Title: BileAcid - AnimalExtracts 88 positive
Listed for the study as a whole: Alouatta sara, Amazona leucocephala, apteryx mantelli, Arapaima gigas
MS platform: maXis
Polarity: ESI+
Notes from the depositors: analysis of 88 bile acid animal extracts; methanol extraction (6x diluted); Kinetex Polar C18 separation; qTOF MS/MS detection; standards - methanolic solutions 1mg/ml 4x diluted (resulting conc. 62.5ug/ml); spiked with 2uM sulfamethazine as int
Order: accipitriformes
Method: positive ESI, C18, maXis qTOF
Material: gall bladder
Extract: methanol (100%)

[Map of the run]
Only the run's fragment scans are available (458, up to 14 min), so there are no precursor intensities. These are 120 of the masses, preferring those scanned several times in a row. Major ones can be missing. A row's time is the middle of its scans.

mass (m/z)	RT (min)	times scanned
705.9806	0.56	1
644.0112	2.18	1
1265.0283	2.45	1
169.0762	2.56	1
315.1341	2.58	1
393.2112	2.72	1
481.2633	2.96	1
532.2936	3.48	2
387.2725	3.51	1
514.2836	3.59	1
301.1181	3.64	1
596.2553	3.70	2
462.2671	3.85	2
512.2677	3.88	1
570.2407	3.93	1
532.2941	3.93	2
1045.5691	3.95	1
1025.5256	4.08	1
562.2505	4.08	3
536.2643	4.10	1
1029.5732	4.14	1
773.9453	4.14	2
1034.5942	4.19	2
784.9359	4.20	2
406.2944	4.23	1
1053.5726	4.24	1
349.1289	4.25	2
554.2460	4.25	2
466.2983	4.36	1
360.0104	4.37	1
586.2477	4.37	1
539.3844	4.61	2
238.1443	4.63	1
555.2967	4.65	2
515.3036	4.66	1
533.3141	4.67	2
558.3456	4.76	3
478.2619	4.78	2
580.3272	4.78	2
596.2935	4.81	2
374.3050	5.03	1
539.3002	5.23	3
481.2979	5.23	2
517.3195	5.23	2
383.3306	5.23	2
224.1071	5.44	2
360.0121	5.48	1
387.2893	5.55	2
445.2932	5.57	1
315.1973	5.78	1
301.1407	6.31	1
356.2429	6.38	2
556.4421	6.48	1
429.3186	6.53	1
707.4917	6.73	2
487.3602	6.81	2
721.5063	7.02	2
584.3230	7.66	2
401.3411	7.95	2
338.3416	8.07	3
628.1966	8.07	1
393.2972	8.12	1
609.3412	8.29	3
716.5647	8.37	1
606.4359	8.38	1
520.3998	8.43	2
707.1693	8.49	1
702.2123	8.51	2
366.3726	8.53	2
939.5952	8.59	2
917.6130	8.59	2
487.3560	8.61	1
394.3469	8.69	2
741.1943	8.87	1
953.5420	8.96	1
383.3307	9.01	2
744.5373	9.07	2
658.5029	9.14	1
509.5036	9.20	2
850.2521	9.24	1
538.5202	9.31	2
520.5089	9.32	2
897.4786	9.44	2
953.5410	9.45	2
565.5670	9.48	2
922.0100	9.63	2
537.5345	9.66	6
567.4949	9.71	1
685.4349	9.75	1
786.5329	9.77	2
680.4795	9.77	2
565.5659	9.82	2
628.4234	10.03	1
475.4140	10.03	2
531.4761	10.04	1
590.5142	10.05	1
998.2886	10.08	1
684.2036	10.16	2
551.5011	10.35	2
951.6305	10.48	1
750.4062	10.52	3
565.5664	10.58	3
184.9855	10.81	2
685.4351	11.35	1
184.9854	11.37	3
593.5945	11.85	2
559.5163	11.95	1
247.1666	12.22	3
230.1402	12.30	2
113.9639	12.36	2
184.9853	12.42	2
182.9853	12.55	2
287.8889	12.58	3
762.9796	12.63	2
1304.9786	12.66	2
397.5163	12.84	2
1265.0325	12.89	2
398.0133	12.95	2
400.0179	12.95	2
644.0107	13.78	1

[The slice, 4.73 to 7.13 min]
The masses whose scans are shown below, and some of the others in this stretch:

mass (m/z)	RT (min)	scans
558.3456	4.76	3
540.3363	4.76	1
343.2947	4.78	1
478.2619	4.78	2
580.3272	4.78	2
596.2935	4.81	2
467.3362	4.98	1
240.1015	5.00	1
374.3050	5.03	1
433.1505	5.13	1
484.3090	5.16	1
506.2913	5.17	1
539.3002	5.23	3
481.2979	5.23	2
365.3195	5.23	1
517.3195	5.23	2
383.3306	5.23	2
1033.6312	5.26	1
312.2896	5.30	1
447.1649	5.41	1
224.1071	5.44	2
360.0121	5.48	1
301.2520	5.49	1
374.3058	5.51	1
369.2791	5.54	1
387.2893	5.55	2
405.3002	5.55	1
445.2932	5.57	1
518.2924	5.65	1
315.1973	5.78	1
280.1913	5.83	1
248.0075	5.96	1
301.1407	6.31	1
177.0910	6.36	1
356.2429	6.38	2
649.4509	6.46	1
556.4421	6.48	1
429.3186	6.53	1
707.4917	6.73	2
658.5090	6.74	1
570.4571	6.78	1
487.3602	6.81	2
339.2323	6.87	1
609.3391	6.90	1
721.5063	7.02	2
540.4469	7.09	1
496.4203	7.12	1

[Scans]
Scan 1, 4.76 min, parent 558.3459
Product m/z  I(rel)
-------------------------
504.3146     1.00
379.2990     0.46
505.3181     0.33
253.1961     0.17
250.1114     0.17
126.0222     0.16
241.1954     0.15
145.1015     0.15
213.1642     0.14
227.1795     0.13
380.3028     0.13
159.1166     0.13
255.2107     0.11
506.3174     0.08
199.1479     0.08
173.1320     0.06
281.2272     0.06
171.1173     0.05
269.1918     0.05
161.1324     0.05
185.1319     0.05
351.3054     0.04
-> Tentatively CC(CCCC(C)C1CCC2C3C(O)CC4CC(O)CCC4(C)C3CC(O)C12C)C(=O)NCCS(=O)(=O)O or a related isomer (C29H51NO7S, [M+H]+). Estimated probability 0.52. Likely class: Steroids and steroid derivatives.
Annotated peaks:
126.0222 = C2H8NO3S+
145.1015 = C11H13+
159.1166 = C12H15+
161.1324 = C12H17+
171.1173 = C13H15+
173.1320 = C13H17+
185.1319 = C14H17+
199.1479 = C15H19+
213.1642 = C16H21+
227.1795 = C17H23+
241.1954 = C18H25+
250.1114 = C10H20NO4S+
255.2107 = C19H27+
281.2272 = C21H29+
351.3054 = C26H39+
379.2990 = C27H39O+
504.3146 = C29H46NO4S+ loss of 3 H2O
Structure candidates for C29H51NO7S [M+H]+, most likely first:
CC(CCCC(C)C1CCC2C3C(O)CC4CC(O)CCC4(C)C3CC(O)C12C)C(=O)NCCS(=O)(=O)O: 0.27
CC(CCCC(C)C1C(O)CC2C3C(O)CC4CC(O)CCC4(C)C3CCC21C)C(=O)NCCS(=O)(=O)O (in silico): 0.06
CC(CCCC(C)C1CCC2C3C(O)CC4CC(O)CC(O)C4(C)C3CCC12C)C(=O)NCCS(=O)(=O)O: 0.05
not listed: 0.62

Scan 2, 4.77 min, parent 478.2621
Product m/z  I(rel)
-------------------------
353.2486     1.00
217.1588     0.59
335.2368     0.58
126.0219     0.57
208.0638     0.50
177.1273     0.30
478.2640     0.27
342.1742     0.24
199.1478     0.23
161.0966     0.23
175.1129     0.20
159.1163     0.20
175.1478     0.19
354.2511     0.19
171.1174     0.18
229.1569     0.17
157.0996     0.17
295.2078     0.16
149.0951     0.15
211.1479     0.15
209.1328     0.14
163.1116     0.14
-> C26H40NO5S+; most likely C26H39NO5S as [M+H]+. No structure assigned. Estimated probability 0.91.
Annotated peaks:
126.0219 = C2H8NO3S+
149.0951 = C10H13O+
159.1163 = C12H15+
161.0966 = C11H13O+
163.1116 = C11H15O+
171.1174 = C13H15+
175.1478 = C13H19+
177.1273 = C12H17O+
199.1478 = C15H19+
208.0638 = C7H14NO4S+
209.1328 = C16H17+
211.1479 = C16H19+
217.1588 = C15H21O+
295.2078 = C18H31OS+
335.2368 = C24H31O+
342.1742 = C17H28NO4S+
353.2486 = C24H33O2+
478.2640 = C26H40NO5S+ precursor
Structure candidates, most likely first:
CC(CCC(=O)NCCS(=O)(=O)O)C1CCC2C3C=CC4=CC(=O)CCC4(C)C3CCC12C as [M+H]+ (in silico): 0.17
CC(CCC(=O)NCCS(=O)(=O)O)C1CCC2C3C(O)CC4=CC(=O)CCC4(C)C3CCC12C as [M+H-H2O]+: 0.06
not listed: 0.77

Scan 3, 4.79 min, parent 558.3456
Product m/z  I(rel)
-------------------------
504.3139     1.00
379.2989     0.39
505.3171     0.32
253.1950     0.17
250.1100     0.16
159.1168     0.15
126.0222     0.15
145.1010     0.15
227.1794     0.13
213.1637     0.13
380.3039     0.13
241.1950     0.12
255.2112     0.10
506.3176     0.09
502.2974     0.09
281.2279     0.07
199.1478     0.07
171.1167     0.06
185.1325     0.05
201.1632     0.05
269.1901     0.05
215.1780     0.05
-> Tentatively CC(CCCC(C)C1CCC2C3C(O)CC4CC(O)CCC4(C)C3CC(O)C12C)C(=O)NCCS(=O)(=O)O or a related isomer (C29H51NO7S, [M+H]+). Estimated probability 0.51.
Annotated peaks:
126.0222 = C2H8NO3S+
145.1010 = C11H13+
159.1168 = C12H15+
171.1167 = C13H15+
185.1325 = C14H17+
199.1478 = C15H19+
201.1632 = C15H21+
213.1637 = C16H21+
227.1794 = C17H23+
241.1950 = C18H25+
250.1100 = C10H20NO4S+
253.1950 = C19H25+
255.2112 = C19H27+
269.1901 = C19H25O+
379.2989 = C27H39O+
504.3139 = C29H46NO4S+ loss of 3 H2O
Structure candidates for C29H51NO7S [M+H]+, most likely first:
CC(CCCC(C)C1CCC2C3C(O)CC4CC(O)CCC4(C)C3CC(O)C12C)C(=O)NCCS(=O)(=O)O: 0.27
CC(CCCC(C)C1C(O)CC2C3C(O)CC4CC(O)CCC4(C)C3CCC21C)C(=O)NCCS(=O)(=O)O (in silico): 0.06
CC(CCCC(C)C1CCC2C3C(O)CC4CC(O)CC(O)C4(C)C3CCC12C)C(=O)NCCS(=O)(=O)O: 0.05
not listed: 0.62

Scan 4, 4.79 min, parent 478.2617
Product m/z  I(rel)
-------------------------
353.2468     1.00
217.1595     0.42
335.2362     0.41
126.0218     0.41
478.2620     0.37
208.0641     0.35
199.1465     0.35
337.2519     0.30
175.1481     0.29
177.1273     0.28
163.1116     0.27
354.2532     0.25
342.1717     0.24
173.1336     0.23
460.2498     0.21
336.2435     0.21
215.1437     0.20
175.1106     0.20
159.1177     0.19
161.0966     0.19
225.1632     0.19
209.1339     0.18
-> C26H40NO5S+; most likely C26H39NO5S as [M+H]+. No structure assigned. Estimated probability 0.88.
Annotated peaks:
126.0218 = C2H8NO3S+
159.1177 = C12H15+
161.0966 = C11H13O+
163.1116 = C11H15O+
175.1481 = C13H19+
177.1273 = C12H17O+
208.0641 = C7H14NO4S+
215.1437 = C15H19O+
217.1595 = C15H21O+
225.1632 = C17H21+
335.2362 = C24H31O+
336.2435 = C24H32O+•
337.2519 = C24H33O+
353.2468 = C24H33O2+
460.2498 = C26H38NO4S+ loss of H2O
478.2620 = C26H40NO5S+ precursor
Structure candidates, most likely first:
CC(CCC(=O)NCCS(=O)(=O)O)C1CCC2C3C=CC4=CC(=O)CCC4(C)C3CCC12C as [M+H]+ (in silico): 0.17
CC(CCC(=O)NCCS(=O)(=O)O)C1CCC2C3C(O)CC4=CC(=O)CCC4(C)C3CCC12C as [M+H-H2O]+: 0.06
not listed: 0.77

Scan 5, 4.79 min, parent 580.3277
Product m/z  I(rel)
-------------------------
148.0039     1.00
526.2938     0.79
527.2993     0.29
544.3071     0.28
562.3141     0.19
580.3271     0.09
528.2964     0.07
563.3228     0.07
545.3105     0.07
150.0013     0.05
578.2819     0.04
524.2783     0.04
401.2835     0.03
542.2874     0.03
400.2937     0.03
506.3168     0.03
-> Comes out with scan 1, and the two masses fit one molecule, C29H51NO7S, as [M+H]+ there and [M+Na]+ here. So this ion is probably C29H51NNaO7S+.
Annotated peaks:
148.0039 = C2H7NNaO3S+
580.3271 = C29H51NNaO7S+ precursor

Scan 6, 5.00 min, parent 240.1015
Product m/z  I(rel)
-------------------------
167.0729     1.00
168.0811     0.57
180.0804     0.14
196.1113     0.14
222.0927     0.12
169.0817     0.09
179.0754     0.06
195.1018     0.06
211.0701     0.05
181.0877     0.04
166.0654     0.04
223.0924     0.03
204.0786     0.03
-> C15H14NO2+; most likely C15H13NO2 as [M+H]+. No structure assigned. Estimated probability 0.86.
Annotated peaks:
167.0729 = C12H9N+•
168.0811 = C12H10N+ loss of C3H4O2
180.0804 = C13H10N+ loss of C2H4O2
196.1113 = C14H14N+ loss of CO2

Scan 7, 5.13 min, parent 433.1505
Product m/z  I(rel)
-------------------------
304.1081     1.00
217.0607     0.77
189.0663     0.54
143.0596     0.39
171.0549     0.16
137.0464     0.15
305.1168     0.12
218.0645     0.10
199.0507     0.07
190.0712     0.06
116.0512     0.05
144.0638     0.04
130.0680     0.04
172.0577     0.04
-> C23H21N4O5+; most likely C23H20N4O5 as [M+H]+. No structure assigned. Estimated probability 0.71.
Annotated peaks:
137.0464 = C5H5N4O+
143.0596 = C9H7N2+
171.0549 = C10H7N2O+
189.0663 = C10H9N2O2+
199.0507 = C11H7N2O2+
217.0607 = C11H9N2O3+
304.1081 = C18H14N3O2+
305.1168 = C20H17O3+

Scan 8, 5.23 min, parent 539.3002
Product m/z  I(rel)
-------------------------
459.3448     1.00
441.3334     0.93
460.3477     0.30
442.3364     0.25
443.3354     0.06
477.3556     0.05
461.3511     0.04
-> C27H48NaO7S+; most likely C27H48O7S as [M+Na]+. No structure assigned. Estimated probability 0.98.
Annotated peaks:
441.3334 = C27H46NaO3+ loss of H2O4S
459.3448 = C27H48NaO4+ loss of SO3

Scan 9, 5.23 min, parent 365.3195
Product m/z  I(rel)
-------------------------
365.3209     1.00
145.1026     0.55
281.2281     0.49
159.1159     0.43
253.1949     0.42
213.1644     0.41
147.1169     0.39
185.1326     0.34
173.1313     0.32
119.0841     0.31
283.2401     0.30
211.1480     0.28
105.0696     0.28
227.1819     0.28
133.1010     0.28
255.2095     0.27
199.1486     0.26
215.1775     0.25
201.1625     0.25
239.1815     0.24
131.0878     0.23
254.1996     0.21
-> Best ion formula, uncertain: C27H41+. Possibly formed in the source.

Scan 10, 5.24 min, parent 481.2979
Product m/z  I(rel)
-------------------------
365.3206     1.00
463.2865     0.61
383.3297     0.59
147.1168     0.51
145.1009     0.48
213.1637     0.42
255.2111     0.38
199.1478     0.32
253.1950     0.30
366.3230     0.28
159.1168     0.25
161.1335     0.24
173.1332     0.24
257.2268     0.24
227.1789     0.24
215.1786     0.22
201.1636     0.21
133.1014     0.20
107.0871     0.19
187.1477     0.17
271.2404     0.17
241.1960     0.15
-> Level 3: related to the [M+H-2H2O]+ ion of a known compound, CC(CCCC(C)(O)COS(=O)(=O)O)C1CCC2C3C(O)CC4CC(O)CCC4(C)C3CC(O)C12C, with -O (-15.9949 Da). That gives C27H45O5S+. The link is tentative.
Annotated peaks:
133.1014 = C10H13+
145.1009 = C11H13+
147.1168 = C11H15+
159.1168 = C12H15+
173.1332 = C13H17+
187.1477 = C14H19+
199.1478 = C15H19+
201.1636 = C15H21+
213.1637 = C16H21+
215.1786 = C16H23+
227.1789 = C17H23+
253.1950 = C19H25+
255.2111 = C19H27+
257.2268 = C19H29+
383.3297 = C27H43O+ loss of H2O4S
463.2865 = C27H43O4S+ loss of H2O

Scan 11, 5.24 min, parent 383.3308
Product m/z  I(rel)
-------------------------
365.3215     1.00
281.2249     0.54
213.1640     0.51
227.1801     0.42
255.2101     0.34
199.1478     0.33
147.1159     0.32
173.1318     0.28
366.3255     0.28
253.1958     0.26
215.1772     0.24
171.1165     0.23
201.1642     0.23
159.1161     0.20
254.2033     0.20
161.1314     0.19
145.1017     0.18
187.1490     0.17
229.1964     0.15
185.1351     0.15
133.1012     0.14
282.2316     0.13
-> Composition C27H43O+; not identified further. Estimated probability 1.00. Likely class: Steroids and steroid derivatives. Possibly formed in the source.
Annotated peaks:
133.1012 = C10H13+
145.1017 = C11H13+
147.1159 = C11H15+
159.1161 = C12H15+
171.1165 = C13H15+
173.1318 = C13H17+
187.1490 = C14H19+
199.1478 = C15H19+
201.1642 = C15H21+
213.1640 = C16H21+
227.1801 = C17H23+
253.1958 = C19H25+
254.2033 = C19H26+•
255.2101 = C19H27+
365.3215 = C27H41+ loss of H2O

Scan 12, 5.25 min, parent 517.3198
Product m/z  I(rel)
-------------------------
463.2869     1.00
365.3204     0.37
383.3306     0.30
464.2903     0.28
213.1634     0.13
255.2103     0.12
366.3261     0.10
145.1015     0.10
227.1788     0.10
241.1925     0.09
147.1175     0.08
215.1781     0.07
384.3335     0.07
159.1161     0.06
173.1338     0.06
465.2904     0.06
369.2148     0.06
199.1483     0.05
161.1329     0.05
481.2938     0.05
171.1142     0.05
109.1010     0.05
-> Appears at about the same time as scan 8, and the two masses fit one molecule, C27H48O7S, as [M+Na]+ there and [M+H]+ here. The ion is then C27H49O7S+.
Annotated peaks:
109.1010 = C8H13+
145.1015 = C11H13+
147.1175 = C11H15+
159.1161 = C12H15+
161.1329 = C12H17+
199.1483 = C15H19+
213.1634 = C16H21+
227.1788 = C17H23+
255.2103 = C19H27+
463.2869 = C27H43O4S+ loss of 3 H2O
Structure candidates for C27H48O7S [M+H]+, most likely first:
CC(CCCC(C)C1CCC2C3C(O)CC4CC(O)CCC4(C)C3CC(O)C12C)COS(=O)(=O)O (in silico): 0.13
not listed: 0.87

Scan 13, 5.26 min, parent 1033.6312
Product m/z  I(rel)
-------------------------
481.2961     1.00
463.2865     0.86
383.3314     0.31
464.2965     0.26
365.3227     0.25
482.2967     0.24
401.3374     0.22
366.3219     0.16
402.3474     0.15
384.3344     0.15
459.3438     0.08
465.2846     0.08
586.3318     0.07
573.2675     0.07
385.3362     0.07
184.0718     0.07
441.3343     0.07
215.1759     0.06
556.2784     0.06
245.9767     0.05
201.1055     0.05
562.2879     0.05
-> Best ion formula, uncertain: C54H97O14S2+. Estimated probability 0.83.
Annotated peaks:
365.3227 = C24H45S+
383.3314 = C27H43O+
463.2865 = C27H43O4S+

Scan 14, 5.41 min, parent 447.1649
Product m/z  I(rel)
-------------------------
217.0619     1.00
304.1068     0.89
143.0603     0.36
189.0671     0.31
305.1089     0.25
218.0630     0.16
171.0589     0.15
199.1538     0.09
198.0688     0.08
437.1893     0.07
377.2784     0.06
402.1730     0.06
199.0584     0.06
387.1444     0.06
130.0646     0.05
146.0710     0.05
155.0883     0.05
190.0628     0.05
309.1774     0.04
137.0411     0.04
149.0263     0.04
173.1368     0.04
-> Fragments with one fitting formula: 146.0710 C8H8N3+, 143.0603 C9H7N2+, 130.0646 C9H8N+. Formula: undetermined. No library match.

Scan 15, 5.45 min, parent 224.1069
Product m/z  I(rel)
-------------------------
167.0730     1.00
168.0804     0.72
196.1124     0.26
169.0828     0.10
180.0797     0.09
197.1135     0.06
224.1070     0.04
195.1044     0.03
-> C15H14NO+; most likely C15H13NO as [M+H]+. No structure assigned. Estimated probability 0.99.
Annotated peaks:
167.0730 = C12H9N+•
168.0804 = C12H10N+ loss of C3H4O
196.1124 = C14H14N+ loss of CO
224.1070 = C15H14NO+ precursor
Structure candidates for C15H13NO [M+H]+, most likely first:
9-ethylcarbazole-3-carbaldehyde, CCn1c2ccccc2c2cc(C=O)ccc21: 0.45
7-ethyl-9H-carbazole-3-carbaldehyde, CCc1ccc2c(c1)[nH]c1ccc(C=O)cc12: 0.05
not listed: 0.50

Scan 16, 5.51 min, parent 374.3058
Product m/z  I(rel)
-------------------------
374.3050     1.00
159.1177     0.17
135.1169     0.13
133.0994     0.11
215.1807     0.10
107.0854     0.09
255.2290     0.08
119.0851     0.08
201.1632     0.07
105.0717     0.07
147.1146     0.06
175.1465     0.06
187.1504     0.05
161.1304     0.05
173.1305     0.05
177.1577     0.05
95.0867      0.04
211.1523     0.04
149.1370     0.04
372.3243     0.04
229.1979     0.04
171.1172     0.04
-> Best ion formula, uncertain: C24H40NO2+.

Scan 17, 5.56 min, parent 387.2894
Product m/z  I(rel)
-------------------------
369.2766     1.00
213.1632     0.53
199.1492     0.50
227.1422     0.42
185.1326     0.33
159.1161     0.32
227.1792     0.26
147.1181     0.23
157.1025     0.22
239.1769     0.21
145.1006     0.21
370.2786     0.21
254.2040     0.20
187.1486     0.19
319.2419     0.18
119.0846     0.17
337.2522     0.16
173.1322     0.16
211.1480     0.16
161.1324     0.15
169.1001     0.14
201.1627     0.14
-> Composition C25H39O3+; not identified further. Estimated probability 1.00. Likely class: Steroids and steroid derivatives.
Annotated peaks:
119.0846 = C9H11+
145.1006 = C11H13+
159.1161 = C12H15+
161.1324 = C12H17+
173.1322 = C13H17+
185.1326 = C14H17+
187.1486 = C14H19+
201.1627 = C15H21+
211.1480 = C16H19+
213.1632 = C16H21+
227.1422 = C16H19O+
227.1792 = C17H23+
319.2419 = C24H31+
337.2522 = C24H33O+

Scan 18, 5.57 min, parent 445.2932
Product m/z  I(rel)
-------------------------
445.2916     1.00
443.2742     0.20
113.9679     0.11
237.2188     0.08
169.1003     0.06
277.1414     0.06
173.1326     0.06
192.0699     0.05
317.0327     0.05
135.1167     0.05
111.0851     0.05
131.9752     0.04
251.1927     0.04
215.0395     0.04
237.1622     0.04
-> Fragments with one fitting formula: 173.1326 C13H17+, 135.1167 C10H15+. Formula: undetermined. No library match.

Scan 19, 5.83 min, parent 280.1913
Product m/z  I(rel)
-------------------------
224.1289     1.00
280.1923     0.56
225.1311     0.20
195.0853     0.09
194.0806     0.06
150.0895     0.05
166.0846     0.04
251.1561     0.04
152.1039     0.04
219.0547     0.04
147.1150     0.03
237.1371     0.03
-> Mass differences fit C4H8 to 224.1289. Tentative formulas, best first: C16H26NO3+ 0.28. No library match.

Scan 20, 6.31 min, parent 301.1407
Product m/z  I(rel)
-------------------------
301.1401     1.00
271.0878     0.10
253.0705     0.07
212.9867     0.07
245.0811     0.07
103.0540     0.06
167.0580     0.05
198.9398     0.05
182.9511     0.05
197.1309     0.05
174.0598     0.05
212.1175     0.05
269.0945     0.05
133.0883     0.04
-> Best ion formula, uncertain: C16H22NaO4+.

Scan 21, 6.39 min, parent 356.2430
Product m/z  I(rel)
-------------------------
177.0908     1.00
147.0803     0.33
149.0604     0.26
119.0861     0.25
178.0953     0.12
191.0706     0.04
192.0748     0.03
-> [M+NH4]+, C19H30O5, CCCCOCCOCCOCc1cc2c(cc1CCC)OCO2, Piperonyl butoxide [level 2].
Annotated peaks:
119.0861 = C9H11+
147.0803 = C10H11O+
149.0604 = C9H9O2+
177.0908 = C11H13O2+ (piece *Cc1cc2c(cc1CCC)OCO2)

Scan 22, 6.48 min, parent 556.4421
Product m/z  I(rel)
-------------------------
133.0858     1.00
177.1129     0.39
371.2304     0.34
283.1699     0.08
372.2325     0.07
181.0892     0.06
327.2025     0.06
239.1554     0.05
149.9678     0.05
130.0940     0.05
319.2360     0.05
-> Tentatively Octaethylene glycol monododecyl ether, CCCCCCCCCCCCOCCOCCOCCOCCOCCOCCOCCOCCO or a related isomer (C28H58O9, [M+NH4]+). Estimated probability 0.66.
Annotated peaks:
133.0858 = C6H13O3+
177.1129 = C8H17O4+
327.2025 = C14H31O8+

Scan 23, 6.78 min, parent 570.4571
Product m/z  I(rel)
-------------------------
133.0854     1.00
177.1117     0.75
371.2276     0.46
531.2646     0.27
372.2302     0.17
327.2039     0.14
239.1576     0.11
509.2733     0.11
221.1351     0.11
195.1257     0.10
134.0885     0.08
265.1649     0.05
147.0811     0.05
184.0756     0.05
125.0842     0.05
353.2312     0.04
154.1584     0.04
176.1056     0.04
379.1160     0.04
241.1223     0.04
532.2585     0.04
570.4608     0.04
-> C29H64NO9+; most likely C29H60O9 as [M+NH4]+. No structure assigned. Estimated probability 0.88.
Annotated peaks:
133.0854 = C6H13O3+
147.0811 = C10H11O+
154.1584 = C10H20N+
177.1117 = C8H17O4+
195.1257 = C11H17NO2+•
265.1649 = C12H25O6+
371.2276 = C16H35O9+
570.4608 = C29H64NO9+ precursor
Structure candidates for C29H60O9 [M+NH4]+, most likely first:
CCCCCCCCCCCC(C)OCCOCCOCCOCCOCCOCCOCCOCCO: 0.27
CCCCCCCCCCCCCOCCOCCOCCOCCOCCOCCOCCOCCO: 0.18
not listed: 0.55

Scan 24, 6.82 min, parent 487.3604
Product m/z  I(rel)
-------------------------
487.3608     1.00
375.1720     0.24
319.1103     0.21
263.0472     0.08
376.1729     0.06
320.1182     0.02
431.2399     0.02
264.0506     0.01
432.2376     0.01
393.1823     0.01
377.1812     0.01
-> Best ion formula, uncertain: C25H52NaO7+. Another ion of the same compound would help confirm this.

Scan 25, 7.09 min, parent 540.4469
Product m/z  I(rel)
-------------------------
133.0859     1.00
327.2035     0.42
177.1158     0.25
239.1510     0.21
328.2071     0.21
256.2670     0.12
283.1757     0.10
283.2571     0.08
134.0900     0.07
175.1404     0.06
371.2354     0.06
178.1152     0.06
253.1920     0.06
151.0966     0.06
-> Best ion formula, uncertain: C28H62NO8+. This spectrum alone may not be enough to confirm it. Estimated probability 0.56.
Annotated peaks:
151.0966 = C6H15O4+
239.1510 = C13H21NO3+•
283.1757 = C12H27O7+

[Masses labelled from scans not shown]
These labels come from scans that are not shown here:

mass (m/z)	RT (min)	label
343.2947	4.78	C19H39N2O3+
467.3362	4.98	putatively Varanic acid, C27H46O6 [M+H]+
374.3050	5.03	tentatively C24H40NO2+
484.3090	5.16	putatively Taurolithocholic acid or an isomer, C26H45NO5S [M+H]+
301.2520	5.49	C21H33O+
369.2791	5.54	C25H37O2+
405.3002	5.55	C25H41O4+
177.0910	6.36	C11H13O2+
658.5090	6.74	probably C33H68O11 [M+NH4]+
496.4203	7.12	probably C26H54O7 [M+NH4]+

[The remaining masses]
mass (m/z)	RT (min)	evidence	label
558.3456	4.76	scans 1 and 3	tentatively CC(CCCC(C)C1CCC2C3C(O)CC4CC(O)CCC4(C)C3CC(O)C12C)C(=O)NCCS(=O)(=O)O or an isomer, C29H51NO7S [M+H]+
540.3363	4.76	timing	probably [M+H-H2O]+ of the molecule that gives 558.3456 (C29H51NO7S)
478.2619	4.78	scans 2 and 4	probably C26H39NO5S [M+H]+
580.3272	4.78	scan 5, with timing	probably [M+Na]+ of the molecule that gives 558.3456 (C29H51NO7S)
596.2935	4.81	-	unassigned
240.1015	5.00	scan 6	probably C15H13NO2 [M+H]+
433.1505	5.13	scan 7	probably C23H20N4O5 [M+H]+
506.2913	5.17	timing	probably [M+Na]+ of the molecule that gives 484.3090 (putatively Taurolithocholic acid or an isomer)
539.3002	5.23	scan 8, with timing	probably [M+Na]+ of the molecule that gives 517.3195 (C27H48O7S)
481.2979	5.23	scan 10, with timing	probably [M+H-2H2O]+ of the molecule that gives 517.3195 (C27H48O7S)
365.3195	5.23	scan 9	tentatively C27H41+
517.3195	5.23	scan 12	probably C27H48O7S [M+H]+
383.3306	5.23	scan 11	C27H43O+
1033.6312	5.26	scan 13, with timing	probably [2M+H]+ of the molecule that gives 517.3195 (C27H48O7S)
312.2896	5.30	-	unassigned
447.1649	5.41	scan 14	unassigned
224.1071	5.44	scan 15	probably C15H13NO [M+H]+
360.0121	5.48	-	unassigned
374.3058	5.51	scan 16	tentatively C24H40NO2+
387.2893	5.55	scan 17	C25H39O3+
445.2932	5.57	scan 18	unassigned
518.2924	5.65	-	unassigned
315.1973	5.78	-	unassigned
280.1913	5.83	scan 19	unassigned
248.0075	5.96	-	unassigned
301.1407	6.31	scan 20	tentatively C16H22NaO4+
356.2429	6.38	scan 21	putatively Piperonyl butoxide, C19H30O5 [M+NH4]+
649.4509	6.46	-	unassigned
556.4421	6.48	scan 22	tentatively Octaethylene glycol monododecyl ether or an isomer, C28H58O9 [M+NH4]+, usually a lab contaminant
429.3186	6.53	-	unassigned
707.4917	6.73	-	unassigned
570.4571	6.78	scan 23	probably C29H60O9 [M+NH4]+
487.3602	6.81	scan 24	tentatively C25H52NaO7+
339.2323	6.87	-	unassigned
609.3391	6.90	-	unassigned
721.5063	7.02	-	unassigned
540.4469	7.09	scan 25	tentatively C28H62NO8+

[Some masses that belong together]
- At 4.76 min, 3 masses probably come from one molecule, tentatively CC(CCCC(C)C1CCC2C3C(O)CC4CC(O)CCC4(C)C3CC(O)C12C)C(=O)NCCS(=O)(=O)O or an isomer (C29H51NO7S): 558.3456 [M+H]+, 580.3272 [M+Na]+ and 540.3363 [M+H-H2O]+.
- At 5.16 min, 2 masses probably come from one molecule, putatively Taurolithocholic acid or an isomer (C26H45NO5S): 484.3090 [M+H]+ and 506.2913 [M+Na]+.
- At 5.23 min, 4 masses probably come from one molecule, C27H48O7S: 517.3195 [M+H]+, 539.3002 [M+Na]+, 481.2979 [M+H-2H2O]+ and 1033.6312 [2M+H]+.